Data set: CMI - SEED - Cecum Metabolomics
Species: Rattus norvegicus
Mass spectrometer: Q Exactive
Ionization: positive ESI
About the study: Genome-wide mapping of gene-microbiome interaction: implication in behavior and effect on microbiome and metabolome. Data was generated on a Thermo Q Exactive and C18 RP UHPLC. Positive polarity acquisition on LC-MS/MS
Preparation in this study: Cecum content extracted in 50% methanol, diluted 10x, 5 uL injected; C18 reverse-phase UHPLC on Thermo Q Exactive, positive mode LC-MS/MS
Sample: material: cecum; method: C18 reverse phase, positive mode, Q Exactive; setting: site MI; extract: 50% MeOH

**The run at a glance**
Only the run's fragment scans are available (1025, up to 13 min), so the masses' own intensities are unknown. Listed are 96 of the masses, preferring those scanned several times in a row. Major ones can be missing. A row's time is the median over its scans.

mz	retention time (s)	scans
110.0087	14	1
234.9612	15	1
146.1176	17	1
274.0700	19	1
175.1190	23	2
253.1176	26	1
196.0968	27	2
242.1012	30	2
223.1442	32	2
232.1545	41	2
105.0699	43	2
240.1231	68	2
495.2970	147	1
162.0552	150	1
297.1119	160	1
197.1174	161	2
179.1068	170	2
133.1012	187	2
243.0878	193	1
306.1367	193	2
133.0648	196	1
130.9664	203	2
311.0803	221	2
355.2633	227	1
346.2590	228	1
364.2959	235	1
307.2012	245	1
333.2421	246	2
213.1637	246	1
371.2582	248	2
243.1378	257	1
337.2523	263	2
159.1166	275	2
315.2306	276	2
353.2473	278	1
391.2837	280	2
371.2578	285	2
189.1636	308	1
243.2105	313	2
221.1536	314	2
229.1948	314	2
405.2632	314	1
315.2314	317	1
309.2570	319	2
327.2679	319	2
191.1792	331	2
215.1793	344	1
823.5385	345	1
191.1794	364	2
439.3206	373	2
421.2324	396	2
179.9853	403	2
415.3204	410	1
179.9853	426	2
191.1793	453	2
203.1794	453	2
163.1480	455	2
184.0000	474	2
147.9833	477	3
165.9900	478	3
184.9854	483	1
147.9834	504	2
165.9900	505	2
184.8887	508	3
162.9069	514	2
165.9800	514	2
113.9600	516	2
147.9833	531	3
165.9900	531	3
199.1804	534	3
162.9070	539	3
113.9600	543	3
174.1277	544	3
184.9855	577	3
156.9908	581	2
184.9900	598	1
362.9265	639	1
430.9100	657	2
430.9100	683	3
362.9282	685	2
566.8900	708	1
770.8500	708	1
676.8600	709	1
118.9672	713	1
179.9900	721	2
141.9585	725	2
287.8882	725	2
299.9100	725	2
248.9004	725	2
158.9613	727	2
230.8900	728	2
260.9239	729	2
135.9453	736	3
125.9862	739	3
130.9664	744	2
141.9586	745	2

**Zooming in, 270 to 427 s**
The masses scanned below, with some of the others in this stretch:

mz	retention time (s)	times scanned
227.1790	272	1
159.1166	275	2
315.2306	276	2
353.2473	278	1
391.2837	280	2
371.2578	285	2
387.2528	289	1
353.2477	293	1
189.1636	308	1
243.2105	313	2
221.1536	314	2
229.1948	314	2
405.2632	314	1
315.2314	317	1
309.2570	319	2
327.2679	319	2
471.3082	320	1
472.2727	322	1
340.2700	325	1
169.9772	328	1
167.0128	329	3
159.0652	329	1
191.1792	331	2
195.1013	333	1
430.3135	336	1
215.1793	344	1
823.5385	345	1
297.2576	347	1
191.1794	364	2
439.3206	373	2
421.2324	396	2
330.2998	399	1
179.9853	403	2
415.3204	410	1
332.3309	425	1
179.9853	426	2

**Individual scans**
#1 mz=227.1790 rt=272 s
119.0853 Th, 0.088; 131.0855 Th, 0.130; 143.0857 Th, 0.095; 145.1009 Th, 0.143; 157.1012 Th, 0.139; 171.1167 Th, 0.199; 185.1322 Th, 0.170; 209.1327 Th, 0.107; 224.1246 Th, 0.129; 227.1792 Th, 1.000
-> Ion formula C17H23+; adduct and structure open. (p = 1.00).
Peak formulas, by exact mass: m/z 119.0853 C9H11+; m/z 131.0855 C10H11+ (C7H12 lost); m/z 143.0857 C11H11+ (C6H12 lost); m/z 145.1009 C11H13+ (C6H10 lost); m/z 157.1012 C12H13+ (C5H10 lost); m/z 171.1167 C13H15+ (C4H8 lost); m/z 185.1322 C14H17+ (C3H6 lost); m/z 227.1792 C17H23+ precursor

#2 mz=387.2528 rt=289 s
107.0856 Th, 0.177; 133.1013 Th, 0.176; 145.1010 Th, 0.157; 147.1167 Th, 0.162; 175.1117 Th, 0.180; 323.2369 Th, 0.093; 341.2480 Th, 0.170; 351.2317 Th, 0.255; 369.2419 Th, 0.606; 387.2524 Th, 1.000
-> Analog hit: Muricholic acid | CC(CCC(=O)O)C1CCC2C3C(O)C(O)C4CC(O)CCC4(C)C3CCC12C | [M+H-2H2O]+ | delta +13.9793 | +O -H2. That gives C24H35O4+. The formula is firmer than the structure.
Peak formulas, by exact mass: m/z 107.0856 C8H11+; m/z 133.1013 C10H13+; m/z 145.1010 C11H13+; m/z 147.1167 C11H15+; m/z 175.1117 C12H15O+; m/z 351.2317 C24H31O2+ (2 H2O lost); m/z 369.2419 C24H33O3+ (H2O lost); m/z 387.2524 C24H35O4+ precursor

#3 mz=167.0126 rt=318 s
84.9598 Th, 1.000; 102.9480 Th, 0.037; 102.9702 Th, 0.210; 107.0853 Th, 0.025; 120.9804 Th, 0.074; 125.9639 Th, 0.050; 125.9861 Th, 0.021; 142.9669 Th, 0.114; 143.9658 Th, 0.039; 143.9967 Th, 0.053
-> Reads as inorganic or metal-containing ion. (p = 0.80)

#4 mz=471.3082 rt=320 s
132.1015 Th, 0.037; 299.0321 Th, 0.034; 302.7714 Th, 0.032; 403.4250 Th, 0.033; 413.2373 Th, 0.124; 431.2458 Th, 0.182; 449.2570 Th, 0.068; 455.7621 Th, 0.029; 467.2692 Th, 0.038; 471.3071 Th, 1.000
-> Ion formula probably C27H44NaO5+. A better scan would help confirm this.

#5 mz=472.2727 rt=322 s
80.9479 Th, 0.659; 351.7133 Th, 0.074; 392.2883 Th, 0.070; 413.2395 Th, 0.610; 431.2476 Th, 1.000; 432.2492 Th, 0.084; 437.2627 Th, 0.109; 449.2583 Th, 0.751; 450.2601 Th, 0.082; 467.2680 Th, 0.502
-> Ion formula probably C24H42NO6S+. A better scan would help confirm this.

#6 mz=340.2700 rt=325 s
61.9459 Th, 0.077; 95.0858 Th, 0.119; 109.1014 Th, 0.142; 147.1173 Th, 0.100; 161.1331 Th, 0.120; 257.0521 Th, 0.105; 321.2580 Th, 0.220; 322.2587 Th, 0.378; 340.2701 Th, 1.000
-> Losses from the precursor: H2O to 322.2587. Fragments with one fitting formula: 109.1014 C8H13+, 95.0858 C7H11+.

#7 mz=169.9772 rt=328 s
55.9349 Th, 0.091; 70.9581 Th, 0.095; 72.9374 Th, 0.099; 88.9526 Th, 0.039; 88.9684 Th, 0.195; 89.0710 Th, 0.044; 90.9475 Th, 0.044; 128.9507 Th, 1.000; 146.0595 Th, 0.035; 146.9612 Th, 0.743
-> Reads as inorganic or metal-containing ion. (p = 0.80)

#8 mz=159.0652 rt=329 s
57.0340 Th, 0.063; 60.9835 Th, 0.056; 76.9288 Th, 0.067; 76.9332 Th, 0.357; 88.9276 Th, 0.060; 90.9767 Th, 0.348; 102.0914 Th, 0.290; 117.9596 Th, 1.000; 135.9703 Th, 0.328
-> Reads as inorganic or metal-containing ion. (p = 0.80)

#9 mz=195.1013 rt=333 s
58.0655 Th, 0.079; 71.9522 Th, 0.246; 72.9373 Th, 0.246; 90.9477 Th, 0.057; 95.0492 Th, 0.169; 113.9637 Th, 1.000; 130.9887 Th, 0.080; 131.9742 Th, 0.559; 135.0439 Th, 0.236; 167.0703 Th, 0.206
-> Ion C11H15O3+, likely [M+H]+ of C11H14O3; structure open. Some main peaks are unassigned, so the spectrum may be mixed.

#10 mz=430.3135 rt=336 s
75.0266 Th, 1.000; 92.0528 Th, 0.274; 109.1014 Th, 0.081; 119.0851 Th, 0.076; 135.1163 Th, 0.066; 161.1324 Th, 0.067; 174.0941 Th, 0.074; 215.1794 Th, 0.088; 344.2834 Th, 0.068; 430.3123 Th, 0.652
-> Ion C27H44NOS+, likely [M+H-2H2O]+ of C27H47NO3S; structure open. A better scan would help confirm this. (p = 0.76).
Peak formulas, by exact mass: m/z 75.0266 C3H7S+; m/z 92.0528 C3H10NS+; m/z 109.1014 C8H13+; m/z 119.0851 C9H11+; m/z 135.1163 C10H15+; m/z 161.1324 C12H17+; m/z 174.0941 C8H16NOS+; m/z 215.1794 C16H23+; m/z 430.3123 C27H44NOS+ precursor
Chance of each structure for C27H47NO3S [M+H-2H2O]+: CSCCNC(=O)CCC(C)C1CCC2C3C(O)CC4CC(O)CCC4(C)C3CCC12C 17%; CSCCNC(=O)CCC(C)C1CCC2C3CC(O)C4CC(O)CCC4(C)C3CCC12C (in silico) 8%; CSCCNC(=O)CCC(C)C1CCC2C3CCC4CC(O)CCC4(C)C3CC(O)C12C 3%; not listed 72%

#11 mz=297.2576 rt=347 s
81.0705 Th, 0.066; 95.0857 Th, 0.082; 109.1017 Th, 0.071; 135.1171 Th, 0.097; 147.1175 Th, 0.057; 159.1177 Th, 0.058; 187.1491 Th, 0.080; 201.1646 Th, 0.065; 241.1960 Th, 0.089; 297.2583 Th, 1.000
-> Ion formula C22H33+; adduct and structure open. (p = 0.94).
Peak formulas, by exact mass: m/z 81.0705 C6H9+; m/z 95.0857 C7H11+; m/z 109.1017 C8H13+; m/z 135.1171 C10H15+; m/z 147.1175 C11H15+; m/z 159.1177 C12H15+; m/z 187.1491 C14H19+; m/z 201.1646 C15H21+ (C7H12 lost); m/z 241.1960 C18H25+ (C4H8 lost); m/z 297.2583 C22H33+ precursor

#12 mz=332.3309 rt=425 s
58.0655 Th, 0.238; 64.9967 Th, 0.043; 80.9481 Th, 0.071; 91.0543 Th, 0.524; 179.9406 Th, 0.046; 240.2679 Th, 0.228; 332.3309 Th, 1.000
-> Ion formula C23H42N+; adduct and structure open. (p = 1.00). Class: Benzene and substituted derivatives.
Peak formulas, by exact mass: m/z 58.0655 C3H8N+; m/z 91.0543 C7H7+; m/z 240.2679 C16H34N+ (C7H8 lost); m/z 332.3309 C23H42N+ precursor

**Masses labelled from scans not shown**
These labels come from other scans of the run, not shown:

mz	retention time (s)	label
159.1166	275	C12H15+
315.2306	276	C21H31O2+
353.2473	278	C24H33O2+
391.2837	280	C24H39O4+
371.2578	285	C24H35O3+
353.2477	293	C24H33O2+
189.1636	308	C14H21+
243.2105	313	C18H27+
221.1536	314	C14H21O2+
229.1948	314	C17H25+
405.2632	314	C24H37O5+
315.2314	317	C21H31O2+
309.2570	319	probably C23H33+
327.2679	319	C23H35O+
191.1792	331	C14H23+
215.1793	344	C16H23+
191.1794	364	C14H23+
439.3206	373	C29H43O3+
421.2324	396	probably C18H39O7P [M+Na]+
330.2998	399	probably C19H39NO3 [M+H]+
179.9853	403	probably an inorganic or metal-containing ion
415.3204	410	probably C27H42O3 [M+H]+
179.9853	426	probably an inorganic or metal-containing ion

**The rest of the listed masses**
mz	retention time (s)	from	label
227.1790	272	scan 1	C17H23+
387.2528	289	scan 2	C24H35O4+
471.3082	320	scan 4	tentatively C27H44NaO5+
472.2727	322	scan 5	tentatively C24H42NO6S+
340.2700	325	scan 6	unlabelled
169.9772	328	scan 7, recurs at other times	probably an inorganic or metal-containing ion (perhaps background, or a peak's tail)
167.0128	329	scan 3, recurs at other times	probably an inorganic or metal-containing ion (perhaps background, or a peak's tail)
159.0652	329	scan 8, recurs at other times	probably an inorganic or metal-containing ion (perhaps background, or a peak's tail)
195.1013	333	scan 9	probably C11H14O3 [M+H]+ (the spectrum may be mixed)
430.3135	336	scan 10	probably C27H47NO3S [M+H-2H2O]+
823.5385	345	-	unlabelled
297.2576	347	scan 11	C22H33+
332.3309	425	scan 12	C23H42N+